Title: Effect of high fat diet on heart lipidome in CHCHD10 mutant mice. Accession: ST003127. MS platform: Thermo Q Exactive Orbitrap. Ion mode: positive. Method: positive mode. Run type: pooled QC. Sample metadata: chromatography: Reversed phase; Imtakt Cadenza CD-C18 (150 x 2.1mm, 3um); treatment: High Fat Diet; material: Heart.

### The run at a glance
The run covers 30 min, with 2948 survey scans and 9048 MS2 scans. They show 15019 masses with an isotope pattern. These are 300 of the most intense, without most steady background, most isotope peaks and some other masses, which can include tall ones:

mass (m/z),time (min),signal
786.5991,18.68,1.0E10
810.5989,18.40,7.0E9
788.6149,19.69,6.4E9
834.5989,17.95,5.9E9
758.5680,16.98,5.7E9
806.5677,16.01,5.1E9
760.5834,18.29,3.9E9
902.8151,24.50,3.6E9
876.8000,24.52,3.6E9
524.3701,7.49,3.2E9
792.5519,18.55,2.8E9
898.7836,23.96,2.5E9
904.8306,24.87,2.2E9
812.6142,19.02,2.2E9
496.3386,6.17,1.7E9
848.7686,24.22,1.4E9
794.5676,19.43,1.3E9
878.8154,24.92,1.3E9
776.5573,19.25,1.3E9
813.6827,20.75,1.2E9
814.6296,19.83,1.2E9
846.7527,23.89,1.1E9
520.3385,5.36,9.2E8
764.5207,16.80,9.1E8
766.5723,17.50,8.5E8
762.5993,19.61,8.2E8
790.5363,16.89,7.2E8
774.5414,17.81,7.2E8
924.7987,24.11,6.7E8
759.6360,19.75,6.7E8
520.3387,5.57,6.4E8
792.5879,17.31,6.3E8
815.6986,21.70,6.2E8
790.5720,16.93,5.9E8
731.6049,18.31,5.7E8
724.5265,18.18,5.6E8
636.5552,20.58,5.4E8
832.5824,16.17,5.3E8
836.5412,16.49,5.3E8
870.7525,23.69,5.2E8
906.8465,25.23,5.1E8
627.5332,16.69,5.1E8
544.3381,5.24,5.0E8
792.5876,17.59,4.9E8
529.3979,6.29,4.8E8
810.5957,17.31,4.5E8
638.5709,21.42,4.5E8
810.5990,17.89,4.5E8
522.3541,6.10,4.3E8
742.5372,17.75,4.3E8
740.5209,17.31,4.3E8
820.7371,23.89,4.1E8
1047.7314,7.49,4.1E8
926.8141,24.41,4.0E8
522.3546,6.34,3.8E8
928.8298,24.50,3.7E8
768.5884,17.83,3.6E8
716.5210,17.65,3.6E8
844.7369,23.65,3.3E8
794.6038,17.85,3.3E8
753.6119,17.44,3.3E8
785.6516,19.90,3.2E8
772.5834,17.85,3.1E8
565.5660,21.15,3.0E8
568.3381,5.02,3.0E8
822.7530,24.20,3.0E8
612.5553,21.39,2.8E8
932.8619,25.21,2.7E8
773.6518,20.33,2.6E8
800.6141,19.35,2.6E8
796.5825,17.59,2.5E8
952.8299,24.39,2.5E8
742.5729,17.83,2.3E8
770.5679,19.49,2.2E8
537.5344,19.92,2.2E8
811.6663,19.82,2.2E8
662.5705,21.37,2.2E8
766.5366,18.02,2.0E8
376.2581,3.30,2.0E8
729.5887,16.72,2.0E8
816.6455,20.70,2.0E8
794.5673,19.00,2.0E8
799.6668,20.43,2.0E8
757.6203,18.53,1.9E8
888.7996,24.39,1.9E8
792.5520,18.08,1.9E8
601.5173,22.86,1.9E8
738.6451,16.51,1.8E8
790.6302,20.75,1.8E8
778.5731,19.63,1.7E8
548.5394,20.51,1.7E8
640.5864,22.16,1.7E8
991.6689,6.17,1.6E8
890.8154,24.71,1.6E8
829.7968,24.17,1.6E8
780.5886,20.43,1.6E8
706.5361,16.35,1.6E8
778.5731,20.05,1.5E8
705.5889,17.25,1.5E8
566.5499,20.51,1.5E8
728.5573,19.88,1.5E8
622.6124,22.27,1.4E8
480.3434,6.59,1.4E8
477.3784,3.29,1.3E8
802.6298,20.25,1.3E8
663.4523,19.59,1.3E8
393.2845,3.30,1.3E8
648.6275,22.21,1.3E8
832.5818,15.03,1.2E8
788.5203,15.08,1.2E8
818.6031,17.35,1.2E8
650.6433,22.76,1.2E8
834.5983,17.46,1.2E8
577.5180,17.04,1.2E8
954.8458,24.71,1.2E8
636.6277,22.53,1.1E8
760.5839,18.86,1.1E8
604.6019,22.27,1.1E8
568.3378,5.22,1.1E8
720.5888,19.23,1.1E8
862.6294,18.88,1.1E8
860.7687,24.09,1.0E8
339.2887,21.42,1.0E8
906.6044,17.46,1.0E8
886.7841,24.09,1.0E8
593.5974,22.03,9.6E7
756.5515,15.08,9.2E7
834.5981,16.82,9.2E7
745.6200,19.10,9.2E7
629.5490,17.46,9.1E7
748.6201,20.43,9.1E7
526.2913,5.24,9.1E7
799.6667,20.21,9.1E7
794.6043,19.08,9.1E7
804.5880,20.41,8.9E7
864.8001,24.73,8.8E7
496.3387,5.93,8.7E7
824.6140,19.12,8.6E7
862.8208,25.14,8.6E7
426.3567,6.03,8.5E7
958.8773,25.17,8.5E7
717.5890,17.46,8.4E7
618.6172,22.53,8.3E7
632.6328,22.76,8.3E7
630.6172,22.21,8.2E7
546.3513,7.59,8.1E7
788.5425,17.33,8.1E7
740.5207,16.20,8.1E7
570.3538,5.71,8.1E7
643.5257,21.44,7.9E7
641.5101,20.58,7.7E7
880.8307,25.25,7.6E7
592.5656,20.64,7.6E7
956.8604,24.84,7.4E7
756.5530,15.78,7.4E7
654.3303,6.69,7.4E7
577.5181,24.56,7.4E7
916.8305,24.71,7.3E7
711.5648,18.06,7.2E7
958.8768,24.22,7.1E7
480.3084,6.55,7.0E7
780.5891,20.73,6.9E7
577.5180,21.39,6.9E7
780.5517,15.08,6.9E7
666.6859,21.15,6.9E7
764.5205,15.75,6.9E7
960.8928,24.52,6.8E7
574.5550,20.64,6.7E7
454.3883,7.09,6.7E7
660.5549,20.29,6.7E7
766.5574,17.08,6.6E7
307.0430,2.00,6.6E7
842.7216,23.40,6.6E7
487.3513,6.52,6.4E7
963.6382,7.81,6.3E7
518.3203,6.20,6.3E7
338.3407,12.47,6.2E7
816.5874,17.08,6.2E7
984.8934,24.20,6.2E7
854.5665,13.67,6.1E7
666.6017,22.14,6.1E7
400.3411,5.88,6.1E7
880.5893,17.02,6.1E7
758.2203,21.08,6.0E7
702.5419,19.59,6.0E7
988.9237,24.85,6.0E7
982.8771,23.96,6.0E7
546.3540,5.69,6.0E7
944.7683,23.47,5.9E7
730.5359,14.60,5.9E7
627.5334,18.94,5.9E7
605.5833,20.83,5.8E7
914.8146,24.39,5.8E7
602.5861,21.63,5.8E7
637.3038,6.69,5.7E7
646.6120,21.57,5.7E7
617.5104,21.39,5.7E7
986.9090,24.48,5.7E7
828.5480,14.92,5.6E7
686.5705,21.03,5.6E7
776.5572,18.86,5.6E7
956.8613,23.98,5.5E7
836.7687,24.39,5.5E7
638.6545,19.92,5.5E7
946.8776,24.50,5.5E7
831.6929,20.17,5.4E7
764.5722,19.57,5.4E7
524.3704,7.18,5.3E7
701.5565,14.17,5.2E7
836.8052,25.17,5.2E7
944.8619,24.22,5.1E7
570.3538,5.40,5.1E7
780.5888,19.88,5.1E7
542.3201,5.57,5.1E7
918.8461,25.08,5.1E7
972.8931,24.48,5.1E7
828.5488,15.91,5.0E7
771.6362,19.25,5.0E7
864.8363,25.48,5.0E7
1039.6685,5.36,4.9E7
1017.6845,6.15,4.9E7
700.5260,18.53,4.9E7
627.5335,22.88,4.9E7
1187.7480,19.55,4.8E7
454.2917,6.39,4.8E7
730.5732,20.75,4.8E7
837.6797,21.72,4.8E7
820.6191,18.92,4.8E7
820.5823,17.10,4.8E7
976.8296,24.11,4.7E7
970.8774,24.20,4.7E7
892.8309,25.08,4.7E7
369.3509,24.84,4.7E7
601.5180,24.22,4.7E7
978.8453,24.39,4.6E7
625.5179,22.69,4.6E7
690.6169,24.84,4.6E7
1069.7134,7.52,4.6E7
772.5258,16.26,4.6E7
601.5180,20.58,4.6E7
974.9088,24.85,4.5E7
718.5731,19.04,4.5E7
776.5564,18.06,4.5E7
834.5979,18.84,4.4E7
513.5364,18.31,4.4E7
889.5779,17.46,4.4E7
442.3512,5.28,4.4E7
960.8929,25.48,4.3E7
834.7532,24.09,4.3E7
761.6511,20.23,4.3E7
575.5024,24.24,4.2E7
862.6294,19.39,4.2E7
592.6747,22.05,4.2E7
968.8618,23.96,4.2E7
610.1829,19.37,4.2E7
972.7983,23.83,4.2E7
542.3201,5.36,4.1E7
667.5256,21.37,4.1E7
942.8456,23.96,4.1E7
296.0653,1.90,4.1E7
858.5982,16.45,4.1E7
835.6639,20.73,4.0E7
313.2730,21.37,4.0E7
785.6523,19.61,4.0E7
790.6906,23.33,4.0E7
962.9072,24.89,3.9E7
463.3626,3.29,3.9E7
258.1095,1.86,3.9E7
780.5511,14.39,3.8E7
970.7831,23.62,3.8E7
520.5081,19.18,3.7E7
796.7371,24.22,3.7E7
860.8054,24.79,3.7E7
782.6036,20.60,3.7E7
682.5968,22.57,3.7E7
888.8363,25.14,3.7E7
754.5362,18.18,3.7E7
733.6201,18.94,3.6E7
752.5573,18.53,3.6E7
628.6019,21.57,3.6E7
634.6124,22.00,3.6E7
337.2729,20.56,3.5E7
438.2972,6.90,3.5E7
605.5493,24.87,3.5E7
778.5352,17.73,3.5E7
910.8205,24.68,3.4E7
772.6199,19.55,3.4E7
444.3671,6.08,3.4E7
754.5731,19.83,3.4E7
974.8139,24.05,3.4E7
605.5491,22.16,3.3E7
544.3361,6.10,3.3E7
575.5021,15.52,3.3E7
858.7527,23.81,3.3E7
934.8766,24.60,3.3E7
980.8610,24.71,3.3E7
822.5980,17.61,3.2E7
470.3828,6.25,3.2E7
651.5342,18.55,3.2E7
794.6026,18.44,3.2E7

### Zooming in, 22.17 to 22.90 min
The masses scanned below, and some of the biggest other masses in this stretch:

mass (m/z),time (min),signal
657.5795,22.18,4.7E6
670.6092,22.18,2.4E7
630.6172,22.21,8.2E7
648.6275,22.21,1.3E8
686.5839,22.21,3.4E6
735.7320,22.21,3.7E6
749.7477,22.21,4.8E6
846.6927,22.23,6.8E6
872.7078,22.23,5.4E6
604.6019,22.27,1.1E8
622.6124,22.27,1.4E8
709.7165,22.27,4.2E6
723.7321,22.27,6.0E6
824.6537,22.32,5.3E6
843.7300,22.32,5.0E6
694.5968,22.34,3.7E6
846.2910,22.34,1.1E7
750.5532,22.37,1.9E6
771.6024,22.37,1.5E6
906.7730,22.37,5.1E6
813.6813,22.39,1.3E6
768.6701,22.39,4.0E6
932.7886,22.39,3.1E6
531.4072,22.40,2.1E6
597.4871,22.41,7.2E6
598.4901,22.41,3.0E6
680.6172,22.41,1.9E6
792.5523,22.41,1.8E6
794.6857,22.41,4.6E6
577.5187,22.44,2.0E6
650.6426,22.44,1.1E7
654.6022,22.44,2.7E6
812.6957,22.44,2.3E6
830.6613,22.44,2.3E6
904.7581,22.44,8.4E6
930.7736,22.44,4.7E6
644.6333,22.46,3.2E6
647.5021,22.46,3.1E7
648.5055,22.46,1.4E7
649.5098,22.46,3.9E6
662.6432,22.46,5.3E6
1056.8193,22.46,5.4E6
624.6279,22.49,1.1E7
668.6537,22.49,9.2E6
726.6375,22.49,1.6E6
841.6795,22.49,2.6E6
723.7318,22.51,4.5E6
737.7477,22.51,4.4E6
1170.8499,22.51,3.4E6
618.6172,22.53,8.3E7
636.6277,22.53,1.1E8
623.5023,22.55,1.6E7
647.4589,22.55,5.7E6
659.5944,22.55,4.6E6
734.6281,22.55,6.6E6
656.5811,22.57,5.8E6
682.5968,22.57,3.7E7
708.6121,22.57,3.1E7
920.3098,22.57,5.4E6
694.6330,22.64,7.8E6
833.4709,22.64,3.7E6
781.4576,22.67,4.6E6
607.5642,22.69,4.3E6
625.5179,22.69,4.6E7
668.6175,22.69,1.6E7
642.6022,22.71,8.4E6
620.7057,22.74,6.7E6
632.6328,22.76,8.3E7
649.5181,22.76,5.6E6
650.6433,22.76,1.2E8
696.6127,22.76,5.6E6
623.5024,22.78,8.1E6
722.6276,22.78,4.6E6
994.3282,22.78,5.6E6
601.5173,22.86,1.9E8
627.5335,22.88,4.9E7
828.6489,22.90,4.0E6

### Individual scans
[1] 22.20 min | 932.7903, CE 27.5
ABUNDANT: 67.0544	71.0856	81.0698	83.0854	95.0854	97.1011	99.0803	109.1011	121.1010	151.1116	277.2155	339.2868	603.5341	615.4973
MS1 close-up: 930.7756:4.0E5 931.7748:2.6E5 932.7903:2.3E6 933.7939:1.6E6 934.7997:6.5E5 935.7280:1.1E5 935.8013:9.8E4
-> Composition C57H106NO8+; not identified further. Likely class: Glycerolipids.
Annotated peaks: 67.0544: C5H7+ | 71.0856: C5H11+ | 81.0698: C6H9+ | 83.0854: C6H11+ | 95.0854: C7H11+ | 97.1011: C7H13+ | 99.0803: C6H11O+ | 109.1011: C8H13+ | 121.1010: C9H13+ | 151.1116: C10H15O+ | 277.2155: C18H29O2+ | 603.5341: C39H71O4+ | 615.4973: C39H67O5+

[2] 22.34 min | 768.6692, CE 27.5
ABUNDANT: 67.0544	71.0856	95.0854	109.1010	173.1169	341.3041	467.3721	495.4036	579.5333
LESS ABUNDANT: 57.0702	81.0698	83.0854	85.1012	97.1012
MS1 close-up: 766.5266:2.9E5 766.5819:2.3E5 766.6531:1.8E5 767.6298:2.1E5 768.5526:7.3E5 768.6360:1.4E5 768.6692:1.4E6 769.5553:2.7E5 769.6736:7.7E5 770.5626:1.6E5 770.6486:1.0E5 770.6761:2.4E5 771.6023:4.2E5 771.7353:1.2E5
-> Ion formula probably C46H90NO7+.
Annotated peaks: 57.0702: C4H9+ | 67.0544: C5H7+ | 71.0856: C5H11+ | 81.0698: C6H9+ | 83.0854: C6H11+ | 85.1012: C6H13+ | 95.0854: C7H11+ | 97.1012: C7H13+ | 109.1010: C8H13+ | 173.1169: C9H17O3+ | 341.3041: C21H41O3+ | 467.3721: C28H51O5+ | 495.4036: C30H55O5+ | 579.5333: C37H71O4+

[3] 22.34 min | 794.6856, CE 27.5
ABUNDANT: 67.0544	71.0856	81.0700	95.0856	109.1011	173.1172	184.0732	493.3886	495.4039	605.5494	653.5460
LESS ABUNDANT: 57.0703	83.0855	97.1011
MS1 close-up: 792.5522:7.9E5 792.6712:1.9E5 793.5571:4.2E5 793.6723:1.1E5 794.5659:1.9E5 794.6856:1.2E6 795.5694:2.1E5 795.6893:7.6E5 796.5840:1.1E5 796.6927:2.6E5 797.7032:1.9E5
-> By mass alone: 173.1172 C9H17O3+, 109.1011 C8H13+, 97.1011 C7H13+, 95.0856 C7H11+, 83.0855 C6H11+, 81.0700 C6H9+, 71.0856 C5H11+, 67.0544 C5H7+, 57.0703 C4H9+.

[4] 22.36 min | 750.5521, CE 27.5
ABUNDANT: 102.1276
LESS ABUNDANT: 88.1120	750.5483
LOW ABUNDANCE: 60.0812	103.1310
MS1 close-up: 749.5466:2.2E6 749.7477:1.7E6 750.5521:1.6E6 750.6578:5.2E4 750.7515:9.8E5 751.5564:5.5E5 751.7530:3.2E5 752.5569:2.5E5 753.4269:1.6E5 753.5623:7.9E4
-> By mass alone: 102.1276 C6H16N+, 88.1120 C5H14N+.

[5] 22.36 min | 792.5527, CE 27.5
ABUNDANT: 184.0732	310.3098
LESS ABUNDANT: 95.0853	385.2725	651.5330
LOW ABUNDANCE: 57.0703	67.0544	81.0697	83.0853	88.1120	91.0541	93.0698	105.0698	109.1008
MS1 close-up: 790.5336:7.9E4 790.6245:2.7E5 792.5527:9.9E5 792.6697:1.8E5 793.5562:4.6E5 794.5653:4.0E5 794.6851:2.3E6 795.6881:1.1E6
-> Composition C45H79NO8P+; not identified further. Likely class: Glycerophospholipids.
Annotated peaks: 57.0703: C4H9+ | 67.0544: C5H7+ | 81.0697: C6H9+ | 83.0853: C6H11+ | 88.1120: C5H14N+ | 91.0541: C7H7+ | 93.0698: C7H9+ | 95.0853: C7H11+ | 105.0698: C8H9+ | 109.1008: C8H13+ | 310.3098: C20H40NO+ | 385.2725: C25H37O3+ | 651.5330: C43H71O4+

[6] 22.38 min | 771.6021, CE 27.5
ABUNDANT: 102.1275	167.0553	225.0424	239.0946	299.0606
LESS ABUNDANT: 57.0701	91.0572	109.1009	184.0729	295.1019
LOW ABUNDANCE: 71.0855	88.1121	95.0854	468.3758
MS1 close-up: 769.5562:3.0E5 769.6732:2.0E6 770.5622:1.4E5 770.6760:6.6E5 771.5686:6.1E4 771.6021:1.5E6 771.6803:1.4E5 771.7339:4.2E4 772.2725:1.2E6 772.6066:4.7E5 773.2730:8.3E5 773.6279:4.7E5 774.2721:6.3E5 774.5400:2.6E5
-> By mass alone: 109.1009 C8H13+, 102.1275 C6H16N+, 95.0854 C7H11+, 88.1121 C5H14N+, 71.0855 C5H11+, 57.0701 C4H9+.

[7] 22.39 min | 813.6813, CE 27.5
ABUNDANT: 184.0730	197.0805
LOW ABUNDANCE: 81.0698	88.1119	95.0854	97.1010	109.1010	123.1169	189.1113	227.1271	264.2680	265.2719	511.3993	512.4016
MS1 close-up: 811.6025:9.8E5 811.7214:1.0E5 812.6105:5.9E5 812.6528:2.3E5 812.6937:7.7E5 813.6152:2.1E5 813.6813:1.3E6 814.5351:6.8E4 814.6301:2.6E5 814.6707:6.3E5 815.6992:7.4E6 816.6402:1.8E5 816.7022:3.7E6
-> Level 3: SM 42:2;O2 | C47H93N2O6P | [M+H]+.
Annotated peaks: 81.0698: C6H9+ | 88.1119: C5H14N+ | 95.0854: C7H11+ | 109.1010: C8H13+ | 264.2680: C18H34N+

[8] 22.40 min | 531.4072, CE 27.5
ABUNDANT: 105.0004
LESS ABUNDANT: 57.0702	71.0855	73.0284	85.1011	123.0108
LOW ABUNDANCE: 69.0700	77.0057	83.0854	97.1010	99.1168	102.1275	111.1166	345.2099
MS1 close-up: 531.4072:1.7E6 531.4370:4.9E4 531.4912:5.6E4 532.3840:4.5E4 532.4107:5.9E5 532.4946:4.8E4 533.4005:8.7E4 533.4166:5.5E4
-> Likely CCCCCCCCCCCCOC(=O)CCSCCC(=O)OCCCCCCC(O)CCCCC or a close isomer (C30H58O5S, [M+H]+). Likely class: Carboxylic acids and derivatives.
Annotated peaks: 57.0702: C4H9+ | 69.0700: C5H9+ | 71.0855: C5H11+ | 73.0284: C3H5O2+ | 83.0854: C6H11+ | 85.1011: C6H13+ | 97.1010: C7H13+ | 99.1168: C7H15+ | 105.0004: C3H5O2S+ | 111.1166: C8H15+ | 123.0108: C3H7O3S+

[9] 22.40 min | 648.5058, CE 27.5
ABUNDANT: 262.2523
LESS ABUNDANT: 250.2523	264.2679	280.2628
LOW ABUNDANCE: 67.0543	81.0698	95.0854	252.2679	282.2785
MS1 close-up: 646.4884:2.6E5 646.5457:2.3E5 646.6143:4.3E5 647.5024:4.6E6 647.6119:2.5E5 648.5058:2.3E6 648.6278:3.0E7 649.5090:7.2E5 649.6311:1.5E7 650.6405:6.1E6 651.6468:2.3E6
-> Ion formula probably C43H67O4+. The selected precursor is its M+1 isotope peak. The spectrum may be mixed.

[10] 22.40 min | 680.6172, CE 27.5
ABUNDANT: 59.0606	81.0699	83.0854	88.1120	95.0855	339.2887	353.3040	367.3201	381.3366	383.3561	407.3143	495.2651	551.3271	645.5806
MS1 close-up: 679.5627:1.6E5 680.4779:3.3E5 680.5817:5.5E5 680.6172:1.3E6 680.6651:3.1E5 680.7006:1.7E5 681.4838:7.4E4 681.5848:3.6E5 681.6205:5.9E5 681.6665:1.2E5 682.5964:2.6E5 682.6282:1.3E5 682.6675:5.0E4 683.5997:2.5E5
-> Composition C42H82NO5+; not identified further. Likely class: Glycerolipids.
Annotated peaks: 81.0699: C6H9+ | 83.0854: C6H11+ | 95.0855: C7H11+ | 339.2887: C21H39O3+ | 353.3040: C22H41O3+ | 367.3201: C23H43O3+ | 381.3366: C24H45O3+ | 645.5806: C42H77O4+ (H2O + NH3 lost)

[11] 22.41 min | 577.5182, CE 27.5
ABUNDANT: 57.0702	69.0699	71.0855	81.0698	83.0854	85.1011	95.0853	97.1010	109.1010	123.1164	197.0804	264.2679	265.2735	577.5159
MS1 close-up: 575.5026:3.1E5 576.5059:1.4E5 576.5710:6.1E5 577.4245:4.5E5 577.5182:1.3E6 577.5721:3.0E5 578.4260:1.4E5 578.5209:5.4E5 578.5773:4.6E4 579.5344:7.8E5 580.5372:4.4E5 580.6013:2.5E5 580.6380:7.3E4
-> Ion formula probably C37H69O4+.
Annotated peaks: 57.0702: C4H9+ | 69.0699: C5H9+ | 71.0855: C5H11+ | 81.0698: C6H9+ | 83.0854: C6H11+ | 85.1011: C6H13+ | 95.0853: C7H11+ | 97.1010: C7H13+ | 109.1010: C8H13+ | 123.1164: C9H15+ | 197.0804: C10H13O4+ | 577.5159: C37H69O4+ precursor

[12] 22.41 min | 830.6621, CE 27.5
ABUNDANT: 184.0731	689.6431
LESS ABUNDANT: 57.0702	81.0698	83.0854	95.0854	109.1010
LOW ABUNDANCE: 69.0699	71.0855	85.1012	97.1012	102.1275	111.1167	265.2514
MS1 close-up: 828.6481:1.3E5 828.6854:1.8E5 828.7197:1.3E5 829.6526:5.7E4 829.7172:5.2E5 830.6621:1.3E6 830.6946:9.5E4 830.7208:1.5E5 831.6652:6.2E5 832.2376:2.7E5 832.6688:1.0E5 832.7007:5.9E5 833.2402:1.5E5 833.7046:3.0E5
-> Composition C47H93NO8P+; not identified further. Likely class: Glycerophospholipids.
Annotated peaks: 57.0702: C4H9+ | 69.0699: C5H9+ | 71.0855: C5H11+ | 81.0698: C6H9+ | 83.0854: C6H11+ | 85.1012: C6H13+ | 95.0854: C7H11+ | 97.1012: C7H13+ | 102.1275: C6H16N+ | 109.1010: C8H13+ | 111.1167: C8H15+ | 265.2514: C18H33O+ | 689.6431: C45H85O4+

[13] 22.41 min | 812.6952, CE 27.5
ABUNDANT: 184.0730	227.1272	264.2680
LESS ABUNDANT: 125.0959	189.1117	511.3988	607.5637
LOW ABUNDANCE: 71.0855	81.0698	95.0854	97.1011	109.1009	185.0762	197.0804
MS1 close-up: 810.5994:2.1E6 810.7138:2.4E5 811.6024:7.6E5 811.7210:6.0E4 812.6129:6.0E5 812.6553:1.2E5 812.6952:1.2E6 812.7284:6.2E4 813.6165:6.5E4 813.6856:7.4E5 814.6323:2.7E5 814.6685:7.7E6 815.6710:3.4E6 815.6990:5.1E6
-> HexCer 18:1;O2/24:0, C48H93NO8, [M+H]+; hexosylceramide by its class-specific fragments.
Annotated peaks: 71.0855: C5H11+ | 81.0698: C6H9+ | 95.0854: C7H11+ | 97.1011: C7H13+ | 109.1009: C8H13+ | 125.0959: C8H13O+ | 189.1117: C9H17O4+ | 197.0804: C10H13O4+ | 227.1272: C12H19O4+ | 264.2680: C18H34N+ | 511.3988: C30H55O6+ | 607.5637: C39H75O4+

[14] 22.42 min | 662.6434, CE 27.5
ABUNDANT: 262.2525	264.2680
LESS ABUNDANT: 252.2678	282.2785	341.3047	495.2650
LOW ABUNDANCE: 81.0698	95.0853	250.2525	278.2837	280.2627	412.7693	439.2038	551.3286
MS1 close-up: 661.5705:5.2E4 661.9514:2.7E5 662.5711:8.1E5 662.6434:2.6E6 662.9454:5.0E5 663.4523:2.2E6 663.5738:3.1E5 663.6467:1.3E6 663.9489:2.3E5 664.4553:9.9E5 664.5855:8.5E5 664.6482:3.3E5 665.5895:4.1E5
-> Level 3: Cer 43:2;O2 | C43H83NO3 | [M+H]+.
Annotated peaks: 95.0853: C7H11+ | 250.2525: C17H32N+ | 252.2678: C17H34N+ | 262.2525: C18H32N+ | 264.2680: C18H34N+ | 278.2837: C19H36N+ | 280.2627: C18H34NO+ | 282.2785: C18H36NO+ | 341.3047: C21H41O3+

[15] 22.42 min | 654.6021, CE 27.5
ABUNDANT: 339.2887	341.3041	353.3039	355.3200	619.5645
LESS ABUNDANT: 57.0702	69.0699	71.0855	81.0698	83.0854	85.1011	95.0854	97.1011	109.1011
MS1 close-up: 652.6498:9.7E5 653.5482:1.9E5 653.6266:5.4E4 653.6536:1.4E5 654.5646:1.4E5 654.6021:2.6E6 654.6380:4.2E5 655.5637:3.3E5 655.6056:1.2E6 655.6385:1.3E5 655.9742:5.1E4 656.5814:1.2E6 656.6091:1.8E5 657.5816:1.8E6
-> Composition C40H80NO5+; not identified further. Likely class: Glycerolipids.
Annotated peaks: 57.0702: C4H9+ | 69.0699: C5H9+ | 71.0855: C5H11+ | 81.0698: C6H9+ | 83.0854: C6H11+ | 85.1011: C6H13+ | 95.0854: C7H11+ | 97.1011: C7H13+ | 109.1011: C8H13+ | 339.2887: C21H39O3+ | 341.3041: C21H41O3+ | 353.3039: C22H41O3+ | 355.3200: C22H43O3+ | 619.5645: C40H75O4+ (H2O + NH3 lost)

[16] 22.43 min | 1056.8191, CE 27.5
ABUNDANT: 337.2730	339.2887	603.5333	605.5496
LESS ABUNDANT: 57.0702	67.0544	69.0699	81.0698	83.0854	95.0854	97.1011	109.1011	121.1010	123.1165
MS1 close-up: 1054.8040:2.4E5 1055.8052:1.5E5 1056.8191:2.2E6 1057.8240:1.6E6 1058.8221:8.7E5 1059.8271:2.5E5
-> By mass alone: 123.1165 C9H15+, 121.1010 C9H13+, 109.1011 C8H13+, 97.1011 C7H13+, 95.0854 C7H11+, 83.0854 C6H11+, 81.0698 C6H9+, 69.0699 C5H9+, 67.0544 C5H7+, 57.0702 C4H9+.

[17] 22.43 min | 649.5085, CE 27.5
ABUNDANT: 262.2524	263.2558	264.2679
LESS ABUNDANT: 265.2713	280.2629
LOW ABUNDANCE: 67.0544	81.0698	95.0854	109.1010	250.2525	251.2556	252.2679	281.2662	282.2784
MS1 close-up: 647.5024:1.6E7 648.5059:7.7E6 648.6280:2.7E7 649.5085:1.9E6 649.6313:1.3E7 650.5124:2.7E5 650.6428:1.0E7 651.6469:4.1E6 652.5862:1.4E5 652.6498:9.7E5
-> Ion formula probably C43H67O4+. The selected precursor is its M+2 isotope peak. The spectrum may be mixed.

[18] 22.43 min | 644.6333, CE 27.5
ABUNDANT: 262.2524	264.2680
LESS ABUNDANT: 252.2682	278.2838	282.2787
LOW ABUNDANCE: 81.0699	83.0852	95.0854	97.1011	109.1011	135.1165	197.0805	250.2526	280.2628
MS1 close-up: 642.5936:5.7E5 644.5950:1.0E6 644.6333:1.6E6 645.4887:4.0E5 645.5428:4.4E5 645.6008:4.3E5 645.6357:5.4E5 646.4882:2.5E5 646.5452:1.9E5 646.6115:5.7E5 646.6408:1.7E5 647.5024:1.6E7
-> Comes out with scan 14, and together they fit one molecule, C43H83NO3, as [M+H]+ there and [M+H-H2O]+ here. Lipid: Cer 43:2;O2 (C43H83NO3, [M+H-H2O]+).
Annotated peaks: 95.0854: C7H11+ | 97.1011: C7H13+ | 250.2526: C17H32N+ | 252.2682: C17H34N+ | 262.2524: C18H32N+ | 264.2680: C18H34N+ | 278.2838: C19H36N+ | 280.2628: C18H34NO+ | 282.2787: C18H36NO+

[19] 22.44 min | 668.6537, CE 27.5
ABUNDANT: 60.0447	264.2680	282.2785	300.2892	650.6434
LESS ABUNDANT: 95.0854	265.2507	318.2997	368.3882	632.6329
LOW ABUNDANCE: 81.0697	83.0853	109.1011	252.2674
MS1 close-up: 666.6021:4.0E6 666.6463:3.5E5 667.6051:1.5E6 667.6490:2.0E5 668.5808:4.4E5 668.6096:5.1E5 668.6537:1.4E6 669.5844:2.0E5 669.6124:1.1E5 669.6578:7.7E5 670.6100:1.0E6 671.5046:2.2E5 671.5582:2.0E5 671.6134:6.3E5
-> Probably Cer 42:0;O3, C42H85NO4, as [M+H]+.
Annotated peaks: 60.0447: C2H6NO+ | 81.0697: C6H9+ | 83.0853: C6H11+ | 95.0854: C7H11+ | 109.1011: C8H13+ | 252.2674: C17H34N+ | 264.2680: C18H34N+ | 282.2785: C18H36NO+ | 300.2892: C18H38NO2+ | 318.2997: C18H40NO3+ | 368.3882: C24H50NO+ | 632.6329: C42H82NO2+ (2 H2O lost) | 650.6434: C42H84NO3+ (H2O lost)

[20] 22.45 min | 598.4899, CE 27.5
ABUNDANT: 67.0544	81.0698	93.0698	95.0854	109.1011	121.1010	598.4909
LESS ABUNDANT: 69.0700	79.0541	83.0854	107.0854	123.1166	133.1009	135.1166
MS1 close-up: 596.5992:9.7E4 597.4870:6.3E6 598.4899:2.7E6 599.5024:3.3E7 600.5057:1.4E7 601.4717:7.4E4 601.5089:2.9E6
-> Ion formula probably C39H65O4+.

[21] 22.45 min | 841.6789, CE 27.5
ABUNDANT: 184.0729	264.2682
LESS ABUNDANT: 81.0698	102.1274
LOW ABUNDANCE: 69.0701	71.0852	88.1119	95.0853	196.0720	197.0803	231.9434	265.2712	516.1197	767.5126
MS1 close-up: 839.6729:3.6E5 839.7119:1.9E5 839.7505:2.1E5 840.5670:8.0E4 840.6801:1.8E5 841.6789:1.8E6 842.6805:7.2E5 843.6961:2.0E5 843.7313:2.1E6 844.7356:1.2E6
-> By mass alone: 102.1274 C6H16N+, 95.0853 C7H11+, 88.1119 C5H14N+, 81.0698 C6H9+, 71.0852 C5H11+, 69.0701 C5H9+.

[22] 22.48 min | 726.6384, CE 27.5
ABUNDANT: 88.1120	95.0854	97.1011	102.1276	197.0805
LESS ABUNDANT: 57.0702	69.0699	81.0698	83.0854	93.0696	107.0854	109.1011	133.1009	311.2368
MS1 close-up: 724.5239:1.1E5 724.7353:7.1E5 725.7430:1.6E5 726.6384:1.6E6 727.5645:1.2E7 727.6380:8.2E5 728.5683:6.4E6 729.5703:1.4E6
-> Formula only (level 4): ion C47H84NO4+; adduct uncertain.
Annotated peaks: 57.0702: C4H9+ | 69.0699: C5H9+ | 81.0698: C6H9+ | 83.0854: C6H11+ | 93.0696: C7H9+ | 95.0854: C7H11+ | 97.1011: C7H13+ | 107.0854: C8H11+ | 109.1011: C8H13+ | 133.1009: C10H13+ | 197.0805: C10H13O4+ | 311.2368: C22H31O+

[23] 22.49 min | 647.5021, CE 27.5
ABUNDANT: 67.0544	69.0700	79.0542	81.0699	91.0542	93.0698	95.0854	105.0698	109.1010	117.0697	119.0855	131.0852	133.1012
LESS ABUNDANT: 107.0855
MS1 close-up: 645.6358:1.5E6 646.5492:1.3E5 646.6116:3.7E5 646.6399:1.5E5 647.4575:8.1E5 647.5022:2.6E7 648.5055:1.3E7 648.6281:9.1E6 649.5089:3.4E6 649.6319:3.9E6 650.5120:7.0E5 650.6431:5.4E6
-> C43H67O4+; most likely C43H68O5 as [M+H-H2O]+. No structure assigned.
Annotated peaks: 67.0544: C5H7+ | 69.0700: C5H9+ | 79.0542: C6H7+ | 81.0699: C6H9+ | 91.0542: C7H7+ | 93.0698: C7H9+ | 95.0854: C7H11+ | 105.0698: C8H9+ | 107.0855: C8H11+ | 109.1010: C8H13+ | 117.0697: C9H9+ | 119.0855: C9H11+ | 131.0852: C10H11+ | 133.1012: C10H13+

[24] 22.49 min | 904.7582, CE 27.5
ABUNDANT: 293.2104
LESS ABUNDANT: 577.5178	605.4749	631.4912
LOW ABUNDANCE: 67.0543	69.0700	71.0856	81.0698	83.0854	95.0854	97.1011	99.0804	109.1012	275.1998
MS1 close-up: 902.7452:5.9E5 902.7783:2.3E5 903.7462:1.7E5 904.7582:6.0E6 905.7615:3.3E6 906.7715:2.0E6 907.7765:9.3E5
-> C55H102NO8+; most likely C55H98O8 as [M+NH4]+. No structure assigned. Likely class: Glycerolipids.
Annotated peaks: 67.0543: C5H7+ | 69.0700: C5H9+ | 71.0856: C5H11+ | 81.0698: C6H9+ | 83.0854: C6H11+ | 95.0854: C7H11+ | 97.1011: C7H13+ | 99.0804: C6H11O+ | 109.1012: C8H13+ | 275.1998: C18H27O2+ | 293.2104: C18H29O3+ | 577.5178: C37H69O4+ | 605.4749: C37H65O6+ | 631.4912: C39H67O6+

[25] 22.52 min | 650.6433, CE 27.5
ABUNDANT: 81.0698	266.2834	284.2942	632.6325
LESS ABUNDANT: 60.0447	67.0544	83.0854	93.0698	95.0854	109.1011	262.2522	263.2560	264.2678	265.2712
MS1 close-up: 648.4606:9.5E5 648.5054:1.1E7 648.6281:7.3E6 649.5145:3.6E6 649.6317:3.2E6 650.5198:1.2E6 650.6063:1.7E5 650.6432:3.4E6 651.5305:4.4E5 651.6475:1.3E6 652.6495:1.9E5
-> C42H84NO3+; most likely C42H83NO3 as [M+H]+. No structure assigned. Likely class: Sphingolipids.
Annotated peaks: 60.0447: C2H6NO+ | 67.0544: C5H7+ | 81.0698: C6H9+ | 83.0854: C6H11+ | 93.0698: C7H9+ | 95.0854: C7H11+ | 109.1011: C8H13+ | 262.2522: C18H32N+ | 264.2678: C18H34N+ | 266.2834: C18H36N+ | 284.2942: C18H38NO+ | 632.6325: C42H82NO2+ (H2O lost)

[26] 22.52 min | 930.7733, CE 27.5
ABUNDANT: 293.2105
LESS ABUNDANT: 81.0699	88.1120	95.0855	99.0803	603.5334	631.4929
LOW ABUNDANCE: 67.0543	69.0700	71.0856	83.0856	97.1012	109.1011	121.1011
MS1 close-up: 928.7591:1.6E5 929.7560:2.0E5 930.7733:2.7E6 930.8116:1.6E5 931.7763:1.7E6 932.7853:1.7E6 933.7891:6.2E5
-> Ion formula probably C57H104NO8+.
Annotated peaks: 67.0543: C5H7+ | 69.0700: C5H9+ | 71.0856: C5H11+ | 81.0699: C6H9+ | 83.0856: C6H11+ | 95.0855: C7H11+ | 97.1012: C7H13+ | 99.0803: C6H11O+ | 109.1011: C8H13+ | 121.1011: C9H13+ | 293.2105: C18H29O3+ | 603.5334: C39H71O4+ | 631.4929: C39H67O6+

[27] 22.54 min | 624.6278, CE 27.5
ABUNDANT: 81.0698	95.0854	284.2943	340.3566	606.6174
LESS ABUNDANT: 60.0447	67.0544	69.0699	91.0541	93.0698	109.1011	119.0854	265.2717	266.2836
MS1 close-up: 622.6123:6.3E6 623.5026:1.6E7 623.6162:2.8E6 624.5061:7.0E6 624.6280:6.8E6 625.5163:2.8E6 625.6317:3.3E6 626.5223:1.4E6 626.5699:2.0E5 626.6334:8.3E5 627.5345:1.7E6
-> Probably Cer 40:0;O2, C40H81NO3, as [M+H]+. The spectrum may be mixed.
Annotated peaks: 60.0447: C2H6NO+ | 67.0544: C5H7+ | 69.0699: C5H9+ | 81.0698: C6H9+ | 91.0541: C7H7+ | 93.0698: C7H9+ | 95.0854: C7H11+ | 109.1011: C8H13+ | 119.0854: C9H11+ | 266.2836: C18H36N+ | 284.2943: C18H38NO+ | 340.3566: C22H46NO+ | 606.6174: C40H80NO2+ (H2O lost)

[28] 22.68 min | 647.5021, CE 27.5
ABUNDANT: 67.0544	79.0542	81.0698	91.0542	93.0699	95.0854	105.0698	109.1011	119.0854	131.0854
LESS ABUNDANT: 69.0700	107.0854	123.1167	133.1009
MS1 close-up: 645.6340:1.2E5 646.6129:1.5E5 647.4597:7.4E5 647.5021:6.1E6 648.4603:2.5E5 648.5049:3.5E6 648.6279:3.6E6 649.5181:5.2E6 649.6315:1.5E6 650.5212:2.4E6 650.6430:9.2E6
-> Ion formula probably C41H68NaO4+. Another ion of the same compound would help confirm this.
Annotated peaks: 67.0544: C5H7+ | 69.0700: C5H9+ | 79.0542: C6H7+ | 81.0698: C6H9+ | 91.0542: C7H7+ | 93.0699: C7H9+ | 95.0854: C7H11+ | 105.0698: C8H9+ | 107.0854: C8H11+ | 109.1011: C8H13+ | 119.0854: C9H11+ | 123.1167: C9H15+ | 131.0854: C10H11+ | 133.1009: C10H13+

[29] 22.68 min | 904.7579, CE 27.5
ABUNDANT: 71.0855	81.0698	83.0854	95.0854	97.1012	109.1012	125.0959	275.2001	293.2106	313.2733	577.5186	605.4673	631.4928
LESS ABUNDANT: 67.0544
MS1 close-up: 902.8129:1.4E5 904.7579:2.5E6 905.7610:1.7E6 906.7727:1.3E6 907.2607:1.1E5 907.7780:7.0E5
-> C55H102NO8+; most likely C55H98O8 as [M+NH4]+. No structure assigned. Likely class: Glycerolipids. This scan alone may not settle the call.
Annotated peaks: 67.0544: C5H7+ | 71.0855: C5H11+ | 81.0698: C6H9+ | 83.0854: C6H11+ | 95.0854: C7H11+ | 97.1012: C7H13+ | 109.1012: C8H13+ | 125.0959: C8H13O+ | 275.2001: C18H27O2+ | 293.2106: C18H29O3+ | 313.2733: C19H37O3+ | 577.5186: C37H69O4+ | 631.4928: C39H67O6+

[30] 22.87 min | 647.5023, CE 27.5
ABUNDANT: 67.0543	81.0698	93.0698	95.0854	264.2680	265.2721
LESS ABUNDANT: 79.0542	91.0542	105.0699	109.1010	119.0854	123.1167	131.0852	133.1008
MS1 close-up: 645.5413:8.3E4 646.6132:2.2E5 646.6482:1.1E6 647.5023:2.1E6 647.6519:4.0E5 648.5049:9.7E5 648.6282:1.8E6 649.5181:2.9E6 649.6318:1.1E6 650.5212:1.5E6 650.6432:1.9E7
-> Ion formula probably C43H67O4+. This scan alone may not settle the call.
Annotated peaks: 67.0543: C5H7+ | 79.0542: C6H7+ | 81.0698: C6H9+ | 91.0542: C7H7+ | 93.0698: C7H9+ | 95.0854: C7H11+ | 105.0699: C8H9+ | 109.1010: C8H13+ | 119.0854: C9H11+ | 123.1167: C9H15+ | 131.0852: C10H11+ | 133.1008: C10H13+

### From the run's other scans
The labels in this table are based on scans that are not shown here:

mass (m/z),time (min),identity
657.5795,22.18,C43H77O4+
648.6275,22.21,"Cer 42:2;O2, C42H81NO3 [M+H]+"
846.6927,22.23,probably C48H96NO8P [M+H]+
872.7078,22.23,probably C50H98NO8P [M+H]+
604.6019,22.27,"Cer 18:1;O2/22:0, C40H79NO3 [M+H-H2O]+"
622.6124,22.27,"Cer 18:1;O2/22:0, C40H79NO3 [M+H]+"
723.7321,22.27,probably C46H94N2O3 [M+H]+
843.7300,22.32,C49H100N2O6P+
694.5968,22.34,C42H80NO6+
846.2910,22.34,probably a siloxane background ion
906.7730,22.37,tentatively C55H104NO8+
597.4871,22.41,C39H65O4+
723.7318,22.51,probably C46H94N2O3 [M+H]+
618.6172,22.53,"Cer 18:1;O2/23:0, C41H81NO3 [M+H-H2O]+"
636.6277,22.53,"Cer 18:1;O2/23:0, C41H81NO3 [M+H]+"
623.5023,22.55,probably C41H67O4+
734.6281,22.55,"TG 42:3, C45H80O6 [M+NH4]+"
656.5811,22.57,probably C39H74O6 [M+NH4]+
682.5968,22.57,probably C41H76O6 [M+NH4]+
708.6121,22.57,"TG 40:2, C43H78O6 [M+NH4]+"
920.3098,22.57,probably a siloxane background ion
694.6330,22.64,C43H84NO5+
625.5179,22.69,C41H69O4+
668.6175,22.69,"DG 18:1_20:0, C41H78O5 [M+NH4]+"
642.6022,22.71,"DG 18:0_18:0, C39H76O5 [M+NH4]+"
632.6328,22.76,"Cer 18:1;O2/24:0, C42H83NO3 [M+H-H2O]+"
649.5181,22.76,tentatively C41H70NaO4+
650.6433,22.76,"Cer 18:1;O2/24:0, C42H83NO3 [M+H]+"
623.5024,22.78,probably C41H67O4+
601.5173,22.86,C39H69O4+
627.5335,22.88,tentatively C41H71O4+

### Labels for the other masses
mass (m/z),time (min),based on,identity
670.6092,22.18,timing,probably [M+Na]+ of the molecule that gives 648.6275 (Cer 42:2;O2)
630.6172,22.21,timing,probably [M+H-H2O]+ of the molecule that gives 648.6275 (Cer 42:2;O2)
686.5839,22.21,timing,probably [M+K]+ of the molecule that gives 648.6275 (Cer 42:2;O2)
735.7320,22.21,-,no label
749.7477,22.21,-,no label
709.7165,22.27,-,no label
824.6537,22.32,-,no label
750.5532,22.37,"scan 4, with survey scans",probably an isotope peak of 749.5470
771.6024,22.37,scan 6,no label
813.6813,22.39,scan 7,"SM 42:2;O2, C47H93N2O6P [M+H]+"
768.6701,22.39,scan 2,tentatively C46H90NO7+
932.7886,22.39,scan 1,C57H106NO8+
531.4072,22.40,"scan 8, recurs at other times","likely CCCCCCCCCCCCOC(=O)CCSCCC(=O)OCCCCCCC(O)CCCCC or an isomer, C30H58O5S [M+H]+, usually a lab contaminant (perhaps background, or a peak's tail)"
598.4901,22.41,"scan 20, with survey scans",probably an isotope peak of 597.4871
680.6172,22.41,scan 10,C42H82NO5+
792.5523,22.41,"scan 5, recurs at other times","C45H79NO8P+ (perhaps background, or a peak's tail)"
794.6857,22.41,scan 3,no label
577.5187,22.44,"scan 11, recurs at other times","tentatively C37H69O4+ (perhaps background, or a peak's tail)"
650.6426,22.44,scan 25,probably C42H83NO3 [M+H]+
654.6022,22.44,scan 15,C40H80NO5+
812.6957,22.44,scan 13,"HexCer 18:1;O2/24:0, C48H93NO8 [M+H]+"
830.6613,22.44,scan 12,C47H93NO8P+
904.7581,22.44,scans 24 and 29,probably C55H98O8 [M+NH4]+
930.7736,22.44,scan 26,tentatively C57H104NO8+
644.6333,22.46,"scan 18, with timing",probably [M+H-H2O]+ of the molecule that gives 662.6432 (Cer 43:2;O2)
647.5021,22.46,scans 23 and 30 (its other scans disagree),probably C43H68O5 [M+H-H2O]+
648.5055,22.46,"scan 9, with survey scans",probably an isotope peak of 647.5021
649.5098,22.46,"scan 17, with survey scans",probably an isotope peak of 647.5021
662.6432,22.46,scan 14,"Cer 43:2;O2, C43H83NO3 [M+H]+"
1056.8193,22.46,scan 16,no label
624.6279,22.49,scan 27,"likely Cer 40:0;O2, C40H81NO3 [M+H]+ (the spectrum may be mixed)"
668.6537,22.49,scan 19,"likely Cer 42:0;O3, C42H85NO4 [M+H]+"
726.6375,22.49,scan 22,C47H84NO4+
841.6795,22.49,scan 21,no label
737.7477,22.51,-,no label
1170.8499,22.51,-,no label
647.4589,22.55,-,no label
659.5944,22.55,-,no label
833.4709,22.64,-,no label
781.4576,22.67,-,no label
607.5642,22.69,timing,probably [M+H-H2O]+ of the molecule that gives 642.6022 (DG 18:0_18:0)
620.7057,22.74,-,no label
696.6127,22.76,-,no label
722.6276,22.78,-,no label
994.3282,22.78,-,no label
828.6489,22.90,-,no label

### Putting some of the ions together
- At 22.21 min, 4 masses probably come from one molecule, Cer 42:2;O2 (C42H81NO3): 648.6275 [M+H]+, 670.6092 [M+Na]+, 686.5839 [M+K]+ and 630.6172 [M+H-H2O]+.
- At 22.46 min, 2 masses probably come from one molecule, Cer 43:2;O2 (C43H83NO3): 662.6432 [M+H]+ and 644.6333 [M+H-H2O]+.
- At 22.71 min, 2 masses probably come from one molecule, DG 18:0_18:0 (C39H76O5): 642.6022 [M+NH4]+ and 607.5642 [M+H-H2O]+.